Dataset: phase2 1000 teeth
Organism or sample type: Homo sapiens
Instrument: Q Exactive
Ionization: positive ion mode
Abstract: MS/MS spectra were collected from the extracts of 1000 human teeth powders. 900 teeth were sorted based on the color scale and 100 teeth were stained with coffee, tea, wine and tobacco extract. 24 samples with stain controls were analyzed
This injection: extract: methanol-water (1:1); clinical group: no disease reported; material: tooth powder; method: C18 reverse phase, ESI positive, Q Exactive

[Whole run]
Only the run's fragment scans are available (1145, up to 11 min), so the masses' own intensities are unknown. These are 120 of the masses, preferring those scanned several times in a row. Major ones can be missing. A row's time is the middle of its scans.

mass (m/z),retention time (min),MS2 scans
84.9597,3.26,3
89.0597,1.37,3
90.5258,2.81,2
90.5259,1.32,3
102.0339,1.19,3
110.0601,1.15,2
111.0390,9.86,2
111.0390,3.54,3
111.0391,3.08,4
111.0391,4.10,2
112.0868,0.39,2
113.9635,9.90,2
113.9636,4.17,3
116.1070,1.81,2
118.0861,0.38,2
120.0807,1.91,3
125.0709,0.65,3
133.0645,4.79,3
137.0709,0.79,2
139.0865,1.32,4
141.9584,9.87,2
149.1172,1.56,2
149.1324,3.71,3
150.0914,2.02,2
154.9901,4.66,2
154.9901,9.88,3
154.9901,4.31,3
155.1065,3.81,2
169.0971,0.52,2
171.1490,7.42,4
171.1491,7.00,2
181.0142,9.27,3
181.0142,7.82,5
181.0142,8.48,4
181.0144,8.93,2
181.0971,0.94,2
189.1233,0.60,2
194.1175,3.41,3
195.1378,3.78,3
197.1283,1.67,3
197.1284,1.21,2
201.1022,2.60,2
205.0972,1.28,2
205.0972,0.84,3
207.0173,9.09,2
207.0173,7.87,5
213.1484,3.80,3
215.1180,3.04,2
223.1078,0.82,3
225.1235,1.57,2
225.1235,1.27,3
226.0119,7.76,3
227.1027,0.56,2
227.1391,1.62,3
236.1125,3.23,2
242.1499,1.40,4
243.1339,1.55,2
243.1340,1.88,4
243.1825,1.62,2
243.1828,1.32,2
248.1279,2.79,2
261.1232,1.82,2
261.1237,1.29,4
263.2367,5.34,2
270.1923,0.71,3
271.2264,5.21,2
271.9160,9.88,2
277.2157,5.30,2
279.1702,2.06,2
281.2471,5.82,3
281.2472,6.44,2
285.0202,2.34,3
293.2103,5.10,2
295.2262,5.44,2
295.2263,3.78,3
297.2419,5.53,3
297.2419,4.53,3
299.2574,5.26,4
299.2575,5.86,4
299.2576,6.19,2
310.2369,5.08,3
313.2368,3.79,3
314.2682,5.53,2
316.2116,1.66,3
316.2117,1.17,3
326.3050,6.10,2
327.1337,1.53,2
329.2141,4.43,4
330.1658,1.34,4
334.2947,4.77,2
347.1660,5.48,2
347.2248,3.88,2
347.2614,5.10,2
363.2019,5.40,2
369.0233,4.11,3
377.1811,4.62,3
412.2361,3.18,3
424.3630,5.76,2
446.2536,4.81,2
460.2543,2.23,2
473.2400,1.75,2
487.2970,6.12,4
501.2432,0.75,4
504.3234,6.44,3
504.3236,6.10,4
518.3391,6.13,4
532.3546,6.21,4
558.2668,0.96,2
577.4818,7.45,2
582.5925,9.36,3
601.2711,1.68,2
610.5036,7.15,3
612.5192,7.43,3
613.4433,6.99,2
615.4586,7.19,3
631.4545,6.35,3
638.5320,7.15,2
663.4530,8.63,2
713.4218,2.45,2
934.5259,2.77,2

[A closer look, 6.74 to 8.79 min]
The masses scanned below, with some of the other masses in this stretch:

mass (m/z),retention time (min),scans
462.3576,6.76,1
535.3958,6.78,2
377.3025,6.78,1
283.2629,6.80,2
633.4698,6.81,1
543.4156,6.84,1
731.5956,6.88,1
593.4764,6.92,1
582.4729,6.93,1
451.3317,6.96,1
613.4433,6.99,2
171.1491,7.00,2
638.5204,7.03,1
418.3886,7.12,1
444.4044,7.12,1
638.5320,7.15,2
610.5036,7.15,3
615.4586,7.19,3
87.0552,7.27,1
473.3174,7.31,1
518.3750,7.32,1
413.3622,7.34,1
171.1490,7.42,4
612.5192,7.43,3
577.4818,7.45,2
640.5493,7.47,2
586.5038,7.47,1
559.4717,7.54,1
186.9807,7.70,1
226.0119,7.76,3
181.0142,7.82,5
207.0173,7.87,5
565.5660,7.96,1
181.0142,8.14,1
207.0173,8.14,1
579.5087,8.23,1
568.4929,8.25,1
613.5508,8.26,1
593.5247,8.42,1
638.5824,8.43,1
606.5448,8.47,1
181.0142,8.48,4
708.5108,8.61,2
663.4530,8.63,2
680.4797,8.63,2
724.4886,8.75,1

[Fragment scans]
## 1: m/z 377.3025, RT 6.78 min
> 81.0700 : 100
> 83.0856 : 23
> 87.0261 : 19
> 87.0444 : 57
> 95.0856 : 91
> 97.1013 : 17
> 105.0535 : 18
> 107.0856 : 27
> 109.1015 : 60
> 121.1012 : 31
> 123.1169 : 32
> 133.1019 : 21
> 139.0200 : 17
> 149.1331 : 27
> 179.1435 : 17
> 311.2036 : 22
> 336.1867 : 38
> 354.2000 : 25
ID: Ion formula C22H42NaO3+; adduct and structure open. This ion alone may not settle the call. (p = 0.97).
Annotated peaks: 81.0700 C6H9+ | 83.0856 C6H11+ | 87.0444 C4H7O2+ | 95.0856 C7H11+ | 97.1013 C7H13+ | 107.0856 C8H11+ | 109.1015 C8H13+ | 121.1012 C9H13+ | 123.1169 C9H15+ | 133.1019 C10H13+ | 149.1331 C11H17+ | 179.1435 C12H19O+

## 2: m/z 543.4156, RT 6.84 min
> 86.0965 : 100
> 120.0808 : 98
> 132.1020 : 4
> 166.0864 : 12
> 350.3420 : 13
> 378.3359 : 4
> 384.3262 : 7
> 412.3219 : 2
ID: C33H55N2O4+; most likely C33H54N2O4 as [M+H]+. No structure assigned. (p = 0.99). Class: Carboxylic acids and derivatives.
Annotated peaks: 86.0965 C5H12N+ | 120.0808 C8H10N+ | 166.0864 C9H12NO2+ | 350.3420 C23H44NO+ | 384.3262 C26H42NO+
Possible structures for C33H54N2O4 [M+H]+ (probability): CCCCCCCCC=CCCCCCCCC(=O)NC(CC(C)C)C(=O)NC(Cc1ccccc1)C(=O)O (in silico) (0.07) | CCCCCCCCC=CCCCCCCCC(=O)NC(C(=O)NC(Cc1ccccc1)C(=O)O)C(C)CC (in silico) (0.05) | other (0.88)

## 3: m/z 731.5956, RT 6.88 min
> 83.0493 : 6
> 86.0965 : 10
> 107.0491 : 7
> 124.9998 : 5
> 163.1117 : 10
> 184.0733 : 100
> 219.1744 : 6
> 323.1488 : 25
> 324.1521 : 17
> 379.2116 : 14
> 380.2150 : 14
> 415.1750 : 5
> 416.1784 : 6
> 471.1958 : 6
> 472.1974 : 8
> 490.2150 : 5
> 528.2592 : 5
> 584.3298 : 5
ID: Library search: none. No formula scored well. By mass alone: 163.1117 C11H15O+, 107.0491 C7H7O+, 86.0965 C5H12N+, 83.0493 C5H7O+.

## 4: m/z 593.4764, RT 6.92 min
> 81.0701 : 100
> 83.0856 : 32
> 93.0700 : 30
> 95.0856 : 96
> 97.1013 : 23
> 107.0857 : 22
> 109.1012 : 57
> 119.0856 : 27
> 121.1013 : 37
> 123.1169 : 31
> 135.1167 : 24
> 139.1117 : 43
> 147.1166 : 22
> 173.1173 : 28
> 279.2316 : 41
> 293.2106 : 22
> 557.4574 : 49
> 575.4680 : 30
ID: Ion formula probably C36H65O6+. (p = 0.78).
Annotated peaks: 81.0701 C6H9+ | 83.0856 C6H11+ | 93.0700 C7H9+ | 95.0856 C7H11+ | 97.1013 C7H13+ | 107.0857 C8H11+ | 109.1012 C8H13+ | 119.0856 C9H11+ | 121.1013 C9H13+ | 123.1169 C9H15+ | 135.1167 C10H15+ | 139.1117 C9H15O+ | 147.1166 C11H15+ | 173.1173 C9H17O3+ | 279.2316 C18H31O2+ | 293.2106 C18H29O3+ | 557.4574 C36H61O4+ (loss of 2 H2O) | 575.4680 C36H63O5+ (loss of H2O)

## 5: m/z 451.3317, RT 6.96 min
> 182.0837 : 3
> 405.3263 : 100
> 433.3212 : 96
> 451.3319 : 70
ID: C29H43N2O2+; most likely C29H42N2O2 as [M+H]+. No structure assigned. (p = 0.96).
Annotated peaks: 405.3263 C28H41N2+ (loss of CH2O2) | 433.3212 C29H41N2O+ (loss of H2O) | 451.3319 C29H43N2O2+ precursor
Possible structures for C29H42N2O2 [M+H]+ (probability): O=C(O)CCCCCCCCCCCCCCCCCc1nccc2c1[nH]c1ccccc12 (in silico) (0.13) | other (0.87)

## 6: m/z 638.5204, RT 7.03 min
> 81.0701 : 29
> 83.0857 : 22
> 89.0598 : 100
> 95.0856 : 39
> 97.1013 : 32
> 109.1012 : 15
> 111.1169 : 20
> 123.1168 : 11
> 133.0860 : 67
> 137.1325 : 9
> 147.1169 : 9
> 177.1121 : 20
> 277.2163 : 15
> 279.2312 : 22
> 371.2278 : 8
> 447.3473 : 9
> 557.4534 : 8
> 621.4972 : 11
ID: C34H72NO9+; most likely C34H68O9 as [M+NH4]+. No structure assigned. (p = 0.92). Class: Organooxygen compounds.
Annotated peaks: 81.0701 C6H9+ | 83.0857 C6H11+ | 95.0856 C7H11+ | 97.1013 C7H13+ | 109.1012 C8H13+ | 111.1169 C8H15+ | 123.1168 C9H15+ | 137.1325 C10H17+ | 147.1169 C11H15+ | 277.2163 C18H29O2+ | 279.2312 C18H31O2+ | 371.2278 C16H35O9+
Possible structures for C34H68O9 [M+NH4]+ (probability): CCCCCCCCC=CCCCCCCCCOCCOCCOCCOCCOCCOCCOCCOCCO (0.53) | CCCCCCCCC=CCCCCCCCCC(O)COCCOCCOCCOCCOCCOCCOCCO (0.06) | other (0.41)

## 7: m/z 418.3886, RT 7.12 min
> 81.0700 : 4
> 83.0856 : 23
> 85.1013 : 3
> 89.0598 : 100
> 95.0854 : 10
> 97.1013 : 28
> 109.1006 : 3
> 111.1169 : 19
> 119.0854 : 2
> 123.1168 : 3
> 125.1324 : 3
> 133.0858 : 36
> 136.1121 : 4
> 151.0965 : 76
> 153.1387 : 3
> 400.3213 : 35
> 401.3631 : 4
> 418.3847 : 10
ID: C24H52NO4+; most likely C24H48O4 as [M+NH4]+. No structure assigned. (p = 0.97). Class: Organooxygen compounds.
Annotated peaks: 83.0856 C6H11+ | 95.0854 C7H11+ | 97.1013 C7H13+ | 111.1169 C8H15+ | 151.0965 C6H15O4+ | 401.3631 C24H49O4+ (loss of NH3) | 418.3847 C24H52NO4+ precursor
Possible structures for C24H48O4 [M+NH4]+ (probability): 2-[2-[2-[(Z)-octadec-9-enoxy]ethoxy]ethoxy]ethanol, CCCCCCCCC=CCCCCCCCCOCCOCCOCCO (0.44) | other (0.56)

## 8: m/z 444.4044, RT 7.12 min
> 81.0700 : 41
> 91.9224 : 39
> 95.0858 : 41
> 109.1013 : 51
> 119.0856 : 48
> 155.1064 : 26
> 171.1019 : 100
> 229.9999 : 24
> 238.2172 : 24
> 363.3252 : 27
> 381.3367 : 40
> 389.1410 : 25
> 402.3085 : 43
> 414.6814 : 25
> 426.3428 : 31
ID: Ion formula probably C26H54NO4+. (p = 0.82).
Annotated peaks: 81.0700 C6H9+ | 95.0858 C7H11+ | 109.1013 C8H13+ | 119.0856 C9H11+ | 155.1064 C9H15O2+ | 171.1019 C9H15O3+ | 238.2172 C15H28NO+ | 363.3252 C24H43O2+ | 381.3367 C24H45O3+

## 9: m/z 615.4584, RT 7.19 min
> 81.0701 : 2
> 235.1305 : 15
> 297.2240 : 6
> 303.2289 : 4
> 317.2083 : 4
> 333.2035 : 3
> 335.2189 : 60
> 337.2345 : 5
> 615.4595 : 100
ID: C36H64NaO6+; most likely C36H64O6 as [M+Na]+. No structure assigned. (p = 0.94). Class: Fatty Acyls.
Annotated peaks: 235.1305 C12H20NaO3+ | 303.2289 C18H32NaO2+ | 317.2083 C18H30NaO3+ | 333.2035 C18H30NaO4+ | 335.2189 C18H32NaO4+ | 337.2345 C18H34NaO4+ | 615.4595 C36H64NaO6+ precursor

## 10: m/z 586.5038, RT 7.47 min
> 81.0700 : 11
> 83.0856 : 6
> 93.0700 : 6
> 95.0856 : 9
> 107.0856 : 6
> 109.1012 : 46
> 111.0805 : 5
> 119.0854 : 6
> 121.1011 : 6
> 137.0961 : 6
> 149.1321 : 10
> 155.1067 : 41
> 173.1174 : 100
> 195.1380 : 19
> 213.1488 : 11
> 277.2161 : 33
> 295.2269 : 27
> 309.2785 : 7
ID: Ion formula probably C34H68NO6+. (p = 0.59).
Annotated peaks: 81.0700 C6H9+ | 83.0856 C6H11+ | 93.0700 C7H9+ | 95.0856 C7H11+ | 107.0856 C8H11+ | 109.1012 C8H13+ | 111.0805 C7H11O+ | 119.0854 C9H11+ | 121.1011 C9H13+ | 137.0961 C9H13O+ | 149.1321 C11H17+ | 155.1067 C9H15O2+ | 173.1174 C9H17O3+ | 195.1380 C12H19O2+ | 213.1488 C12H21O3+ | 277.2161 C18H29O2+ | 295.2269 C18H31O3+ | 309.2785 C20H37O2+

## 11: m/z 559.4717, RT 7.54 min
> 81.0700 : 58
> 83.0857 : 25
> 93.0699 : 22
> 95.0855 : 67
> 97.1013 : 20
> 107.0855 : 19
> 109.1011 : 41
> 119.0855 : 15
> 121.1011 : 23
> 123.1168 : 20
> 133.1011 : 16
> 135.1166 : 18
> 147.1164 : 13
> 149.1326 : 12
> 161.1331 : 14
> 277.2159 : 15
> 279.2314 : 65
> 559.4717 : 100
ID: Ion formula probably C36H63O4+. (p = 0.82).
Annotated peaks: 81.0700 C6H9+ | 83.0857 C6H11+ | 93.0699 C7H9+ | 95.0855 C7H11+ | 97.1013 C7H13+ | 107.0855 C8H11+ | 109.1011 C8H13+ | 119.0855 C9H11+ | 121.1011 C9H13+ | 123.1168 C9H15+ | 133.1011 C10H13+ | 135.1166 C10H15+ | 147.1164 C11H15+ | 149.1326 C11H17+ | 161.1331 C12H17+ | 277.2159 C18H29O2+ | 279.2314 C18H31O2+ | 559.4717 C36H63O4+ precursor

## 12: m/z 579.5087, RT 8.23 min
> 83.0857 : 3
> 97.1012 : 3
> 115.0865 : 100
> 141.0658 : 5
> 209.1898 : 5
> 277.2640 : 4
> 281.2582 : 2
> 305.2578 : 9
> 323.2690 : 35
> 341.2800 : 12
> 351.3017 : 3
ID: Ion formula probably C35H67N2O4+. (p = 0.78).
Annotated peaks: 115.0865 C5H11N2O+ | 141.0658 C6H9N2O2+ | 209.1898 C14H25O+ | 305.2578 C19H33N2O+ | 323.2690 C19H35N2O2+ | 341.2800 C19H37N2O3+

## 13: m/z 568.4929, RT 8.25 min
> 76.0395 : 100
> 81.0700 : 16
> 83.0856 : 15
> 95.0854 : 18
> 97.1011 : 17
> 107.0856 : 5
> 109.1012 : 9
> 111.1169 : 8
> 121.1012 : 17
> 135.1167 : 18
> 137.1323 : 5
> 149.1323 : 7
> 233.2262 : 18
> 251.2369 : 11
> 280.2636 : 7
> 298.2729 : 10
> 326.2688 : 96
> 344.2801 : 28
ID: Ion formula C34H66NO5+; adduct and structure open. (p = 1.00). Class: Carboxylic acids and derivatives.
Annotated peaks: 76.0395 C2H6NO2+ | 81.0700 C6H9+ | 83.0856 C6H11+ | 95.0854 C7H11+ | 97.1011 C7H13+ | 107.0856 C8H11+ | 109.1012 C8H13+ | 111.1169 C8H15+ | 121.1012 C9H13+ | 135.1167 C10H15+ | 137.1323 C10H17+ | 149.1323 C11H17+ | 233.2262 C17H29+ | 251.2369 C17H31O+ | 280.2636 C18H34NO+ | 298.2729 C18H36NO2+ | 326.2688 C19H36NO3+ | 344.2801 C19H38NO4+

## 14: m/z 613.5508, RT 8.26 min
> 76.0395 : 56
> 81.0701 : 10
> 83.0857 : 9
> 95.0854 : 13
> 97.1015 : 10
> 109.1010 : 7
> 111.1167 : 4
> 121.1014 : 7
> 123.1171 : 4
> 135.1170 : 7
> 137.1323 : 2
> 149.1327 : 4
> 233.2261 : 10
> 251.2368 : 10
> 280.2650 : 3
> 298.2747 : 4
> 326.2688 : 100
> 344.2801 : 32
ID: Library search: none. Tentative formulas, best first: C36H73N2O5+ 0.58. Assuming C36H73N2O5+: assigned product ions: 344.2801 C19H38NO4+, 326.2688 C19H36NO3+, 298.2747 C18H36NO2+, 251.2368 C17H31O+, 233.2261 C17H29+, 149.1327 C11H17+, 135.1170 C10H15+, 123.1171 C9H15+, 121.1014 C9H13+, 109.1010 C8H13+, 97.1015 C7H13+, 95.0854 C7H11+, 83.0857 C6H11+, 81.0701 C6H9+, 76.0395 C2H6NO2+.

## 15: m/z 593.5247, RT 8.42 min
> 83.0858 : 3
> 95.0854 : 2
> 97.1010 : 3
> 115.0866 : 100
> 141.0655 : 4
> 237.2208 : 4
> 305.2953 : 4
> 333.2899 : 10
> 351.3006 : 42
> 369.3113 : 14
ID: Formula only (level 4): ion C36H69N2O4+; adduct uncertain.
Annotated peaks: 115.0866 C5H11N2O+ | 237.2208 C16H29O+ | 333.2899 C21H37N2O+ | 351.3006 C21H39N2O2+ | 369.3113 C21H41N2O3+

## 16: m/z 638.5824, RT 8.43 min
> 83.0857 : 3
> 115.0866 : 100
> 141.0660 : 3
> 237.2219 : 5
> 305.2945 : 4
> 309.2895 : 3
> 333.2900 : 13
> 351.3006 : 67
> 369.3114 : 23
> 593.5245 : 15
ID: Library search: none. Tentative formulas, best first: C38H76N3O4+ 0.17. Neutral losses: C2H7N to 593.5245. By mass alone: 115.0866 C5H11N2O+.

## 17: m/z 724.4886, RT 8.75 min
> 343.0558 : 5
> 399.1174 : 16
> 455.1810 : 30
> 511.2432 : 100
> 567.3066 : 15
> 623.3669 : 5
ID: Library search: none. Tentative formulas, best first: C38H72NNaO8P+ 0.18.

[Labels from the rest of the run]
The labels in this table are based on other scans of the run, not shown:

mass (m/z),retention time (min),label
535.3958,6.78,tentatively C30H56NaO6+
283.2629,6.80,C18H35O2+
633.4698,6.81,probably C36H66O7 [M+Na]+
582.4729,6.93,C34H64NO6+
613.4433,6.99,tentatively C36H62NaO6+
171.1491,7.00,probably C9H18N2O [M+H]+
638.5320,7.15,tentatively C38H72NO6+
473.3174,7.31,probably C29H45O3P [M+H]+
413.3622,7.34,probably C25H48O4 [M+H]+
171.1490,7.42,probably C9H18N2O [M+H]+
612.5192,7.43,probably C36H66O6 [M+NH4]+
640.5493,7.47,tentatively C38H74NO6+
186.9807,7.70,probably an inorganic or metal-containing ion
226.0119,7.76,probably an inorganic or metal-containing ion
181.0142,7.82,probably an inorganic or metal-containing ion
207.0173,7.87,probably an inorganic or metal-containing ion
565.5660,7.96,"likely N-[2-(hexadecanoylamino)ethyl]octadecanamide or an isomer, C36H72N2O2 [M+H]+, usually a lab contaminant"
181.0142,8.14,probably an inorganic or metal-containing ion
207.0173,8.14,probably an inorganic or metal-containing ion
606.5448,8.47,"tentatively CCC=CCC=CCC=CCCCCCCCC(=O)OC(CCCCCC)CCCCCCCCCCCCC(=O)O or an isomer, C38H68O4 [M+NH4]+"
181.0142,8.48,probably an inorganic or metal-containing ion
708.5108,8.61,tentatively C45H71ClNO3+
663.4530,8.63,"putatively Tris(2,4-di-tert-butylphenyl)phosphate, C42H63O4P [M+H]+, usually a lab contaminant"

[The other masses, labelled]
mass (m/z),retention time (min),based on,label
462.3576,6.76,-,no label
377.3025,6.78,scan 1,probably C22H42NaO3+
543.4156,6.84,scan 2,probably C33H54N2O4 [M+H]+
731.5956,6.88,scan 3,no label
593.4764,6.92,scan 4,tentatively C36H65O6+
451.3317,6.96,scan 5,probably C29H42N2O2 [M+H]+
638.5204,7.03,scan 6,probably C34H68O9 [M+NH4]+
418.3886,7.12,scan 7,probably C24H48O4 [M+NH4]+
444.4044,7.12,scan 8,tentatively C26H54NO4+
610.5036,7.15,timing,probably [M+NH4]+ of the molecule that gives 615.4586 (C36H64O6)
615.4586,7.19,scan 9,probably C36H64O6 [M+Na]+
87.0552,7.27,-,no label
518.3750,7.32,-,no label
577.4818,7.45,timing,probably [M+H-H2O]+ of the molecule that gives 612.5192 (C36H66O6)
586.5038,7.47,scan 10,tentatively C34H68NO6+
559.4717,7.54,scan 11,tentatively C36H63O4+
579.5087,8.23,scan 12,tentatively C35H67N2O4+
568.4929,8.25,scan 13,C34H66NO5+
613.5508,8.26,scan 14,no label
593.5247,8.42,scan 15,C36H69N2O4+
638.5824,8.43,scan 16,no label
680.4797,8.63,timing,"probably [M+NH4]+ of the molecule that gives 663.4530 (putatively Tris(2,4-di-tert-butylphenyl)phosphate), usually a lab contaminant"
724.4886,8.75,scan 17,no label

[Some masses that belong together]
- At 7.19 min, 2 masses probably come from one molecule, C36H64O6: 615.4586 [M+Na]+ and 610.5036 [M+NH4]+.
- At 7.43 min, 2 masses probably come from one molecule, C36H66O6: 612.5192 [M+NH4]+ and 577.4818 [M+H-H2O]+.
- At 8.63 min, 2 masses probably come from one molecule, putatively Tris(2,4-di-tert-butylphenyl)phosphate (C42H63O4P), usually a lab contaminant: 663.4530 [M+H]+ and 680.4797 [M+NH4]+.